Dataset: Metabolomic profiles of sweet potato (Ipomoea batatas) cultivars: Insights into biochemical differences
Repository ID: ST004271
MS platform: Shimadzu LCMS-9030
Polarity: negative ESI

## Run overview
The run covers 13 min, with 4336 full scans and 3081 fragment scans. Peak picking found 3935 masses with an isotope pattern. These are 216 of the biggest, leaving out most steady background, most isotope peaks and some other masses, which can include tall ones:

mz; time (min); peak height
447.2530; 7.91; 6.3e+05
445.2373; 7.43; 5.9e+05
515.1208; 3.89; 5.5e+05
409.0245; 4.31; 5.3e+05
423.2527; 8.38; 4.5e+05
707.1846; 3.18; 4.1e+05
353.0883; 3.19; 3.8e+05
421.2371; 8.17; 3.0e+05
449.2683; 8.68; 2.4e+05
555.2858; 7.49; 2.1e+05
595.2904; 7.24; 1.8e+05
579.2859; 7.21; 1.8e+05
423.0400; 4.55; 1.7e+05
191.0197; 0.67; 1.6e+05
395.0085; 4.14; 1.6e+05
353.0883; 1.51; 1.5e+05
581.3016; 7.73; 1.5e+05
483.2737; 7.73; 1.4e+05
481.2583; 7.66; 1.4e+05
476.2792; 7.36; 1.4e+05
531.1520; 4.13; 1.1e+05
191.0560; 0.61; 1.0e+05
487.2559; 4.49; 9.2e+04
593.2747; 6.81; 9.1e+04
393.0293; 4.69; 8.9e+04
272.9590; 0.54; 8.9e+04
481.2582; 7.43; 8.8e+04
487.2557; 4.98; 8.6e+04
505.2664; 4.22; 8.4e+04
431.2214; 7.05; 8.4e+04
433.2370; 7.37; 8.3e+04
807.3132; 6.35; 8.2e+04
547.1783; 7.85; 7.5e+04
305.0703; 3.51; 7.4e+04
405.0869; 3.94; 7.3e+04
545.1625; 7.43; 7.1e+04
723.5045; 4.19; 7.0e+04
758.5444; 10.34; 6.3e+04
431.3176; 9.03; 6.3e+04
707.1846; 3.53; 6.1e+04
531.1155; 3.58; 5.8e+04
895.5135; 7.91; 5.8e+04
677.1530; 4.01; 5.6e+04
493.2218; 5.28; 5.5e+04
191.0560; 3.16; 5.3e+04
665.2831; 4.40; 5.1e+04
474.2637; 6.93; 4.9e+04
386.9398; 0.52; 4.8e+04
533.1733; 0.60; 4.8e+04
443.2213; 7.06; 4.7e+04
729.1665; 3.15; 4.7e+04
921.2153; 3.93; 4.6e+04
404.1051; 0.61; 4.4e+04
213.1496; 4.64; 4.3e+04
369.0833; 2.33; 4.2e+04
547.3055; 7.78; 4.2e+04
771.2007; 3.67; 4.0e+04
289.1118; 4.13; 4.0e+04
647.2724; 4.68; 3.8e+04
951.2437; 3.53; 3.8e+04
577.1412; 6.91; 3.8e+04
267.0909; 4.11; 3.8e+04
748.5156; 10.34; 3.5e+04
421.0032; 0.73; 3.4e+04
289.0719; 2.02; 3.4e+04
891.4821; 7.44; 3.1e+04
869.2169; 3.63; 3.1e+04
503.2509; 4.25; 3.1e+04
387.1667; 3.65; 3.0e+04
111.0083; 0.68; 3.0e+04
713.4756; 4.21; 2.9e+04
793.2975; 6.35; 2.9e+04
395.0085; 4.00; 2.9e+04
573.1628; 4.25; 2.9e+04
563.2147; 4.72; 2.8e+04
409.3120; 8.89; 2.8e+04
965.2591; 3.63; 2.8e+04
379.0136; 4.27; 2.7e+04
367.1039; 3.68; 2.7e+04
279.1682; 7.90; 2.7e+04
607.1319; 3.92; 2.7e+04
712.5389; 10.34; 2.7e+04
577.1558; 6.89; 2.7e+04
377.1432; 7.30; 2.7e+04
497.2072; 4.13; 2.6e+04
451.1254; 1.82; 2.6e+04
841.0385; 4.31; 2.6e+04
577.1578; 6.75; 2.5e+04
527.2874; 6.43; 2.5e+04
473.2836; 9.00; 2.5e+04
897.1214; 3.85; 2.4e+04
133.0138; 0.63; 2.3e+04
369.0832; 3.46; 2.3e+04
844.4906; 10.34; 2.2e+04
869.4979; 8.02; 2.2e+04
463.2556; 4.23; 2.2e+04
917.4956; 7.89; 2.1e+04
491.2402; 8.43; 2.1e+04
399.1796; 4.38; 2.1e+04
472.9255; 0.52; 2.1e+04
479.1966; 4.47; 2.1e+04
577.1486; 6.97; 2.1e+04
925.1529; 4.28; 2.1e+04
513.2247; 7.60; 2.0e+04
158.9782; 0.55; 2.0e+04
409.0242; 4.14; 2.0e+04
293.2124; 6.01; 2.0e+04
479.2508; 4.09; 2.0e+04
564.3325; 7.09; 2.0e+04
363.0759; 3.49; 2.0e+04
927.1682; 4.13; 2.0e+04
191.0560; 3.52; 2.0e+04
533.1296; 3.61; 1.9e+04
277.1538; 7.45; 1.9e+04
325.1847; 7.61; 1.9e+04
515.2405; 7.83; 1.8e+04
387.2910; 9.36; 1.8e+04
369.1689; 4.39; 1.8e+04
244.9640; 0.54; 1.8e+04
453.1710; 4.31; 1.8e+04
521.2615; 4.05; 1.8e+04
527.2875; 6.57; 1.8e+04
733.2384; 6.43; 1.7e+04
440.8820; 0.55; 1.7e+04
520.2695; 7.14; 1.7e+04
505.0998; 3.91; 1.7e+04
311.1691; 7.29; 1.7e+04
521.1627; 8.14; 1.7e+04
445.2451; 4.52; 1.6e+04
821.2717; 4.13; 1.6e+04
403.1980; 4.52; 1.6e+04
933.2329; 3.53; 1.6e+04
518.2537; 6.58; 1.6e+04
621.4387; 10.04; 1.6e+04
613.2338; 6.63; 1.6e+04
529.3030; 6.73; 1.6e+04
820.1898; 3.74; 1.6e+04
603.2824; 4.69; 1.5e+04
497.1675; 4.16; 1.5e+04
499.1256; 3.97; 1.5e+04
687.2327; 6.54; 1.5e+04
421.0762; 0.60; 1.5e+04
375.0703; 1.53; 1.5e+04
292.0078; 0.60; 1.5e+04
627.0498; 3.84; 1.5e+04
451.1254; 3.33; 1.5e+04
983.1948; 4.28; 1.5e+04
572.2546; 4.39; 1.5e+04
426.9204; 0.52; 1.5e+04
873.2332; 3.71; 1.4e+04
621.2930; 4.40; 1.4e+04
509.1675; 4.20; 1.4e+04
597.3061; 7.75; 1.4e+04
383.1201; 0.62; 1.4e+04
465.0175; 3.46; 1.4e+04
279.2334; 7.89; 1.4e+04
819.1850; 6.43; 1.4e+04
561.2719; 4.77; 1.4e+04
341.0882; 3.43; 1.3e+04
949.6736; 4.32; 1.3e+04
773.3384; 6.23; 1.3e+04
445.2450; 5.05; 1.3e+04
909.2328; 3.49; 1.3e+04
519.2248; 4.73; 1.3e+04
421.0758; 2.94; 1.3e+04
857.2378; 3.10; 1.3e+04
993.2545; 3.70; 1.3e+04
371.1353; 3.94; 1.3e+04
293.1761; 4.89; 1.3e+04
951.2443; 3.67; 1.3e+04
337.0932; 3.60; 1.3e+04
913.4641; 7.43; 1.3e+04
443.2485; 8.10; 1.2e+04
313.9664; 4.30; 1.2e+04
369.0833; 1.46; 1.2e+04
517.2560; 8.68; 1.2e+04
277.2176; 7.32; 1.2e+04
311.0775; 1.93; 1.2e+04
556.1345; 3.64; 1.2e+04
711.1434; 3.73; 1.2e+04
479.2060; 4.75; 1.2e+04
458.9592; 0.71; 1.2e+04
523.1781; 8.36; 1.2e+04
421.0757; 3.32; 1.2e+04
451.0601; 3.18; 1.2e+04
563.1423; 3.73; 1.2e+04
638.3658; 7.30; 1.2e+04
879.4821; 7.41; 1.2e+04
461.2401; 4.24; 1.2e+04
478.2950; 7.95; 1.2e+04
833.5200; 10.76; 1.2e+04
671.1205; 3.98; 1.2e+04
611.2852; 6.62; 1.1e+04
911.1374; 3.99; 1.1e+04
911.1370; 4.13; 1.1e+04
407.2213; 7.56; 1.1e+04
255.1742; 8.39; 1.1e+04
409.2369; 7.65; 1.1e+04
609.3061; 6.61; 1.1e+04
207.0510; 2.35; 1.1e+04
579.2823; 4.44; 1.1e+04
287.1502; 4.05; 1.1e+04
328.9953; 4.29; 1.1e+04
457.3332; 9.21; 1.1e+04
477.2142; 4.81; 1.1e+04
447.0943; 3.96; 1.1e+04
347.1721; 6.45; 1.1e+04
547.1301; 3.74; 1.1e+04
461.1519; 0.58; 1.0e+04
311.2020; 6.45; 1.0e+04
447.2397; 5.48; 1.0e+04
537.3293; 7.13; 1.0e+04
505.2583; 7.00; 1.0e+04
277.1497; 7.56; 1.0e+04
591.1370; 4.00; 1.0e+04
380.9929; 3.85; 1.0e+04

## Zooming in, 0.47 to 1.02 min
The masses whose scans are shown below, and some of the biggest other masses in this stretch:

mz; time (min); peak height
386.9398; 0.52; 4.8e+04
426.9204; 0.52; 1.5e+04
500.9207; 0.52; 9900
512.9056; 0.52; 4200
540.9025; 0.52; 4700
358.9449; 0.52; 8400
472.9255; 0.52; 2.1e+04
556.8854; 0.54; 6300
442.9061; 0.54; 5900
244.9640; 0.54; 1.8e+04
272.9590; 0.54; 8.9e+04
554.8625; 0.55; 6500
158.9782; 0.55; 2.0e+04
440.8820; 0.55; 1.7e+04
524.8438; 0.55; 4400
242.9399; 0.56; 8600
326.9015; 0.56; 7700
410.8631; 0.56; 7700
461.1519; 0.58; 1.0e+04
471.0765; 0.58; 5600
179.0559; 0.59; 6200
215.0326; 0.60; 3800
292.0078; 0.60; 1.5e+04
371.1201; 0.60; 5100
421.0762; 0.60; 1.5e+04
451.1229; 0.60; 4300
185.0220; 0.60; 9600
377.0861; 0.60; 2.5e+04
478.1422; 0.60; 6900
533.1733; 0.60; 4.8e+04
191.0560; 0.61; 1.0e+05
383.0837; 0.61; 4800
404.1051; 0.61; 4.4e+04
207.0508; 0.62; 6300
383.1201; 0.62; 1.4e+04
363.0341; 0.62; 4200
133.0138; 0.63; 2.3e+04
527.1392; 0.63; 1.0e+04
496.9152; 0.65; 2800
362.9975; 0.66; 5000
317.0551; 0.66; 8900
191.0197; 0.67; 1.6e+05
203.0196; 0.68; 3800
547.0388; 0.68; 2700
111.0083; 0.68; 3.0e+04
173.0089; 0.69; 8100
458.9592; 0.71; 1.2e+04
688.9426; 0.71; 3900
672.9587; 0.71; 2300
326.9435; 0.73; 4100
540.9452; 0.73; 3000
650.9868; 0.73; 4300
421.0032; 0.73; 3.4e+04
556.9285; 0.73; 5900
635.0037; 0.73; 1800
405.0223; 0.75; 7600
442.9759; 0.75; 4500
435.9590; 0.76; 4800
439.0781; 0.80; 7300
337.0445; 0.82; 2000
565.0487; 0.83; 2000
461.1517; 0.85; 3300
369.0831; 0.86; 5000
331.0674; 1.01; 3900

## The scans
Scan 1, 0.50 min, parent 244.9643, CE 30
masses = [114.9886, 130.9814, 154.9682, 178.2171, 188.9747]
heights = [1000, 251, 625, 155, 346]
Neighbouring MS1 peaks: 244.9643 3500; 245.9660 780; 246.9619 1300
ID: Reads as inorganic or metal-containing ion. Confidence 0.80.

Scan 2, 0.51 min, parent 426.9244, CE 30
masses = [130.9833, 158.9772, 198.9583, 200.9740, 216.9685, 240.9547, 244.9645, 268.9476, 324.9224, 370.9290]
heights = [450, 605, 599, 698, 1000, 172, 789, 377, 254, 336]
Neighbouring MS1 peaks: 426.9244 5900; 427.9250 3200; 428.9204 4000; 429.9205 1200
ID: Reads as inorganic or metal-containing ion. Confidence 0.80.

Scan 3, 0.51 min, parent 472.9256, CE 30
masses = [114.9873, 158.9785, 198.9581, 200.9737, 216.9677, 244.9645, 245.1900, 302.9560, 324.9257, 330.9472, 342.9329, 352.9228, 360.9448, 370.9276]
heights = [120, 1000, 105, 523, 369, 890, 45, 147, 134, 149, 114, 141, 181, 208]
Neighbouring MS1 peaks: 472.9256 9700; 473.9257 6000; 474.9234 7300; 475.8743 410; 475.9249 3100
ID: Reads as inorganic or metal-containing ion. Confidence 0.80.

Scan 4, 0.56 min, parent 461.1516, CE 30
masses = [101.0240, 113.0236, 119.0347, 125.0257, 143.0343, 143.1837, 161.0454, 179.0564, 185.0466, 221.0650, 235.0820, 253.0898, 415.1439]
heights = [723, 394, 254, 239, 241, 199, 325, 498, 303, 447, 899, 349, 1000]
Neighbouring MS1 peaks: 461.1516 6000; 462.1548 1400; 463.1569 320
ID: Composition C16H29O15-; not identified further. Confidence 1.00. Likely class: Glycerolipids.
Annotated peaks:
101.0240 C4H5O3-
113.0236 C5H5O3-
119.0347 C4H7O4-
143.0343 C6H7O4-
161.0454 C6H9O5-
179.0564 C6H11O6-
235.0820 C9H15O7-

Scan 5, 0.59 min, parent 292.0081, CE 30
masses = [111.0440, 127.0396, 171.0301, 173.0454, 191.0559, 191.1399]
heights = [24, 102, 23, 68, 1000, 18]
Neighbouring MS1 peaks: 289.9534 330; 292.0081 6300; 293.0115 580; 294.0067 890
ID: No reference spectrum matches. No formula scored well.

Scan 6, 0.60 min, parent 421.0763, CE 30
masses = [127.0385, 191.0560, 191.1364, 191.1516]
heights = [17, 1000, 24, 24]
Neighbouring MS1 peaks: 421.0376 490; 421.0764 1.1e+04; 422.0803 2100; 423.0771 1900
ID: Composition C17H18NaO11-; not identified further. This ion alone may not settle the call. Confidence 0.90.
Annotated peaks:
191.0560 C7H11O6-

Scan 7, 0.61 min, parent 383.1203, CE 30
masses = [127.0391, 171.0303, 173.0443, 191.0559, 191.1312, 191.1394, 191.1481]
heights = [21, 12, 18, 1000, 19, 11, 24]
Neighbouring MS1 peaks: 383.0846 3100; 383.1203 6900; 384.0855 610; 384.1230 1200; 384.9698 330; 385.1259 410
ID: Composition C14H23O12-; not identified further. Confidence 0.99.
Annotated peaks:
191.0559 C7H11O6-

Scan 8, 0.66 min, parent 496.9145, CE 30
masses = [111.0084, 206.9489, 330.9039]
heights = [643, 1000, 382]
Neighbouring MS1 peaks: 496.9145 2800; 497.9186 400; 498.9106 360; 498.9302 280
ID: Reads as inorganic or metal-containing ion. This scan alone may not settle the call. Confidence 0.78.

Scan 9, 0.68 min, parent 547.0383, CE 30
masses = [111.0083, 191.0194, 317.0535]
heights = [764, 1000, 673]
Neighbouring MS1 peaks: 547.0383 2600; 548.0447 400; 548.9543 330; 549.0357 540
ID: Best ion formula, uncertain: C15H21N2O16P2-. This ion alone may not settle the call. Confidence 0.87.
Annotated peaks:
111.0083 C5H3O3-
191.0194 C6H7O7-
317.0535 C11H14N2O7P-

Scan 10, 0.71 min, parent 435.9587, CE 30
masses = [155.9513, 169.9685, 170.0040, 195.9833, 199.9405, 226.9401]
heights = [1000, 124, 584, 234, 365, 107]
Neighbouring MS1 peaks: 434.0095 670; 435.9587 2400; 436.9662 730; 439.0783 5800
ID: Reads as inorganic or metal-containing ion. Confidence 0.80.

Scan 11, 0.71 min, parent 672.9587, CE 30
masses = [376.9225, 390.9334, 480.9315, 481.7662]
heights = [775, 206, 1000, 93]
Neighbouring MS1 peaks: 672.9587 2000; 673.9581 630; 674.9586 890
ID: Reads as inorganic or metal-containing ion. Confidence 0.80.

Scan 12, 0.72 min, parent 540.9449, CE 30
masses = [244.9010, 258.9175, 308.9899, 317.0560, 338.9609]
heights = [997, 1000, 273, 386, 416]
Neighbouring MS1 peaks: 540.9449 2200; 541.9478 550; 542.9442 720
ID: Reads as inorganic or metal-containing ion. This scan alone may not settle the call. Confidence 0.78.

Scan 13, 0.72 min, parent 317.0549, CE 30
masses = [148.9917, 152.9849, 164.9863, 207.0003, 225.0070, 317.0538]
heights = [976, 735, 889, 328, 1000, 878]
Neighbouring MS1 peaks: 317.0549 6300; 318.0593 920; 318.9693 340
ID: Ion C9H17O10S-, likely [M-H]- of C9H18O10S; structure open. Confidence 0.73.
Possible structures for C9H18O10S [M-H]- (probability):
O=S(=O)(O)CC1OC(OCC(O)CO)C(O)C(O)C1O: 0.35
O=S(=O)(O)CC1OC(OC(CO)CO)C(O)C(O)C1O: 0.25
none of these: 0.40
Annotated peaks:
148.9917 C4H5O4S-
164.9863 C4H5O5S-
225.0070 C6H9O7S- loss of C3H8O3
317.0538 C9H17O10S- precursor

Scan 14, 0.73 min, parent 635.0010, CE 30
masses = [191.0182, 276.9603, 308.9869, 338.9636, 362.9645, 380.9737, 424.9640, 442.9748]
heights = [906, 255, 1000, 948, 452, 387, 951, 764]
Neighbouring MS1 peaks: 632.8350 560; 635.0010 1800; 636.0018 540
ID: Reads as inorganic or metal-containing ion. Confidence 0.80.

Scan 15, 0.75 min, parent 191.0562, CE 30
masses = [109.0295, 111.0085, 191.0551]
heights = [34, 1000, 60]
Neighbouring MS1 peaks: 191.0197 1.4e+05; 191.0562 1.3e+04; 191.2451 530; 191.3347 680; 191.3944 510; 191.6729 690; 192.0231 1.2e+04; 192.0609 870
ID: Tentatively Quinic acid, O=C(O)C1(O)CC(O)C(O)C(O)C1 (C7H12O6, [M-H]-). Confidence 0.56. The spectrum may be mixed.
Possible structures for C7H12O6 [M-H]- (probability):
Quinic acid, O=C(O)C1(O)CC(O)C(O)C(O)C1: 0.56
none of these: 0.44
Annotated peaks:
111.0085 C5H3O3-
191.0551 C7H11O6- precursor

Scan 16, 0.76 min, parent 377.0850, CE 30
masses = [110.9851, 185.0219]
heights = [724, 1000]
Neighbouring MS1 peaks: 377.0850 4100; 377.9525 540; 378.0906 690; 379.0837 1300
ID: Best ion formula, uncertain: C11H22O12P-. This scan alone may not settle the call. Confidence 0.70.
Annotated peaks:
110.9851 CH4O4P-
185.0219 C4H10O6P-

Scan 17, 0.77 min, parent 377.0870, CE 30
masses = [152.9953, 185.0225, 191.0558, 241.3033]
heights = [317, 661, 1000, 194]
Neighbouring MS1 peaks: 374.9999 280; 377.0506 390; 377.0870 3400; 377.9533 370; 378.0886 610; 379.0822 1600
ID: Best ion formula, uncertain: C11H22O12P-. This scan alone may not settle the call. Confidence 0.70.
Annotated peaks:
152.9953 C3H6O5P-
185.0225 C4H10O6P-
191.0558 C7H11O6-

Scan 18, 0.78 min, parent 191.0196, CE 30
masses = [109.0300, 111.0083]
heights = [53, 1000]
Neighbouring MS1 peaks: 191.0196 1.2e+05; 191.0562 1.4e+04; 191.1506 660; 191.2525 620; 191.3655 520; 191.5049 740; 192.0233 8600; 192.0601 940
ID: Ion C6H7O7-, likely [M-H]- of C6H8O7; structure open. This scan alone may not settle the call. Confidence 0.71.
Possible structures for C6H8O7 [M-H]- (probability):
Citric acid, O=C(O)CC(O)(CC(=O)O)C(=O)O: 0.44
Glucaro-1,4-lactone, O=C1OC(C(O)C(=O)O)C(O)C1O: 0.07
none of these: 0.49
Annotated peaks:
111.0083 C5H3O3- loss of CH4O4

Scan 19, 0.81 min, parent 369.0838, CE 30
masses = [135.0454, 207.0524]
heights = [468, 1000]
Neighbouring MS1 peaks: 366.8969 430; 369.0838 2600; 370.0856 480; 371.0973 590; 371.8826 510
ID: Composition C16H17O10-; not identified further. This scan alone may not settle the call.

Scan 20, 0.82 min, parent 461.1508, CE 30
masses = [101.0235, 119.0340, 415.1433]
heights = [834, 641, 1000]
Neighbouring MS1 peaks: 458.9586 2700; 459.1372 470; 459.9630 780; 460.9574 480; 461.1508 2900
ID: Composition C16H29O15-; not identified further. This scan alone may not settle the call. Confidence 0.94.
Annotated peaks:
101.0235 C4H5O3-
119.0340 C4H7O4-

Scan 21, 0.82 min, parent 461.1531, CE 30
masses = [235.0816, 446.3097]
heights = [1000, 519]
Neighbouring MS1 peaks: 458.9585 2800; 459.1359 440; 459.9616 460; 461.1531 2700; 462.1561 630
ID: Best ion formula, uncertain: C16H29O15-. This scan alone may not settle the call. Confidence 0.86.
Annotated peaks:
235.0816 C9H15O7-

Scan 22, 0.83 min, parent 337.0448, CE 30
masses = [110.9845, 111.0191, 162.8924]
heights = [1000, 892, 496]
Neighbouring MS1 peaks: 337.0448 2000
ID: Ion C10H14N2O9P-, likely [M-H]- of C10H15N2O9P; structure open. Confidence 0.72.
Possible structures for C10H15N2O9P [M-H]- (probability):
COP(=O)(O)OCC1OC(n2ccc(=O)[nH]c2=O)C(O)C1O: 0.12
COC1C(O)C(COP(=O)(O)O)OC1n1ccc(=O)[nH]c1=O: 0.05
CC1(OCP(=O)(O)O)OC(n2ccc(=O)[nH]c2=O)C(O)C1O: 0.04
COP(=O)(O)OC1C(CO)OC(n2ccc(=O)[nH]c2=O)C1O: 0.03
none of these: 0.76
Annotated peaks:
110.9845 CH4O4P-
111.0191 C4H3N2O2-

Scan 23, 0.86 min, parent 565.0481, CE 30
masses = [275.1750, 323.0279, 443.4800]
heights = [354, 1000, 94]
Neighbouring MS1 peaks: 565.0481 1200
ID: Ion C15H23N2O17P2-, likely [M-H]- of C15H24N2O17P2; structure open. Confidence 0.85. Likely class: Pyrimidine nucleotides.
Annotated peaks:
323.0279 C9H12N2O9P-

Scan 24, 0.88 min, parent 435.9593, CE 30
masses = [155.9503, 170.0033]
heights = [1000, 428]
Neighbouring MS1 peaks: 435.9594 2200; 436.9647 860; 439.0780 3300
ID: Reads as inorganic or metal-containing ion. This scan alone may not settle the call. Confidence 0.78.

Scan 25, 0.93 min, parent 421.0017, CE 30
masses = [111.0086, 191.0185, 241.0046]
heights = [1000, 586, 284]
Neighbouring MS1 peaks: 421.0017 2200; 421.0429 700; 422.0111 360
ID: Best ion formula, uncertain: C15H14ClO10S-. This ion alone may not settle the call. Confidence 0.62.
Annotated peaks:
111.0086 C5H3O3-

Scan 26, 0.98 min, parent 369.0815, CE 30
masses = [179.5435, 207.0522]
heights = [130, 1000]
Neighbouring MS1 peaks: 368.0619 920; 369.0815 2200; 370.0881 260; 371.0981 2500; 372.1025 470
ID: Best ion formula, uncertain: C14H18NaO10-. This ion alone may not settle the call.

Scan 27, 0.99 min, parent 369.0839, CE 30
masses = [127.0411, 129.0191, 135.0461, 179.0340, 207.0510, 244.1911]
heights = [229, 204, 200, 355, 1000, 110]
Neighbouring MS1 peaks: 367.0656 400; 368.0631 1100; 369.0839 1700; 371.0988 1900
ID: Ion C16H17O10-, likely [M-H]- of C16H18O10; structure open. Confidence 0.96.
Possible structures for C16H18O10 [M-H]- (probability):
O=C(C=Cc1ccc(O)c(O)c1)OC1CC(O)(C(=O)O)C(O)C(O)C1O: 0.13
O=C(C=Cc1ccc(O)c(O)c1)OC1C(O)C(O)CC(O)(C(=O)O)C1O (in silico): 0.06
none of these: 0.81
Annotated peaks:
129.0191 C5H5O4-
179.0340 C9H7O4-
207.0510 C7H11O7-

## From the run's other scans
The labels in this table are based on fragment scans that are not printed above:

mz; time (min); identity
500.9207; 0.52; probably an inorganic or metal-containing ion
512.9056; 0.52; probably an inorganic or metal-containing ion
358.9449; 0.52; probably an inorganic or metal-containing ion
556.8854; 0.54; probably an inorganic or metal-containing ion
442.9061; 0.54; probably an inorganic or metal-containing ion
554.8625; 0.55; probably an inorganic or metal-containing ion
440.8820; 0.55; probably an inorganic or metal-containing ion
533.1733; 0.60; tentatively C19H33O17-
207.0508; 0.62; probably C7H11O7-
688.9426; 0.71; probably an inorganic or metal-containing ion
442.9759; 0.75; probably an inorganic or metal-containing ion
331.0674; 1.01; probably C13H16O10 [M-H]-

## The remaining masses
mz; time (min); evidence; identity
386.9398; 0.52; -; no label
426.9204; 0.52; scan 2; probably an inorganic or metal-containing ion
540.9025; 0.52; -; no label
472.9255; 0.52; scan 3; probably an inorganic or metal-containing ion
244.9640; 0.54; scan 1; probably an inorganic or metal-containing ion
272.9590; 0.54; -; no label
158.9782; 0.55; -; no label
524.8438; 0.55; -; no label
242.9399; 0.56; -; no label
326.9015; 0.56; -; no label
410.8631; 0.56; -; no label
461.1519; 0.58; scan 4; C16H29O15-
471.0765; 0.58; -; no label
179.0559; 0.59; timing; probably an in-source fragment of the molecule that gives 461.1519 (C16H29O15-)
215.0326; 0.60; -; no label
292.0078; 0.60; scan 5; no label
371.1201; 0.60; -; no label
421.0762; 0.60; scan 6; probably C17H18NaO11-
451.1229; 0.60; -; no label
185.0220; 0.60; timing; probably an in-source fragment of the molecule that gives 377.0861 (tentatively C11H22O12P-)
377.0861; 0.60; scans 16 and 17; tentatively C11H22O12P-
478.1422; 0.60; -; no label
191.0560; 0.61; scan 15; tentatively Quinic acid, C7H12O6 [M-H]- (the spectrum may be mixed)
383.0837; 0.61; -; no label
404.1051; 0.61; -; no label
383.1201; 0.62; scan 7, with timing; probably [2M-H]- of the molecule that gives 191.0560 (tentatively Quinic acid)
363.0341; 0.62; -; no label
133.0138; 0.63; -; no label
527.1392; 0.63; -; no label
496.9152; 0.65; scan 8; probably an inorganic or metal-containing ion
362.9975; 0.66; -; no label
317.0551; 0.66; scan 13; probably C9H18O10S [M-H]-
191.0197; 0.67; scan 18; probably C6H8O7 [M-H]-
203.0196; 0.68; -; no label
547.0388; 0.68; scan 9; tentatively C15H21N2O16P2-
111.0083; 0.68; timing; probably an in-source fragment of the molecule that gives 191.0197 (C6H8O7)
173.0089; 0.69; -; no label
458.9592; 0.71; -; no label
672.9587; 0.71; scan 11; probably an inorganic or metal-containing ion
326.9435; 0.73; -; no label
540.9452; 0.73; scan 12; probably an inorganic or metal-containing ion
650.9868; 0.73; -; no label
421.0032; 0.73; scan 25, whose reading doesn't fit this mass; no label
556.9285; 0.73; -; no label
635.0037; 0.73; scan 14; probably an inorganic or metal-containing ion
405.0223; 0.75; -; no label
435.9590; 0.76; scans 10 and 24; probably an inorganic or metal-containing ion
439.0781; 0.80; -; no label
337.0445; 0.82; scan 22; probably C10H15N2O9P [M-H]-
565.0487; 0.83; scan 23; probably C15H24N2O17P2 [M-H]-
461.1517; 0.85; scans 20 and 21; probably C16H29O15-
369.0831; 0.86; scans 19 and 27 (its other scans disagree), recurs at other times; probably C16H18O10 [M-H]- (perhaps background, or a peak's tail)

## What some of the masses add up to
- At 0.61 min, 2 masses probably come from one molecule, tentatively Quinic acid (C7H12O6): 191.0560 [M-H]- and 383.1201 [2M-H]-.
- At 0.67 min, 2 masses probably come from one molecule, C6H8O7: 191.0197 [M-H]- and 111.0083 fragment.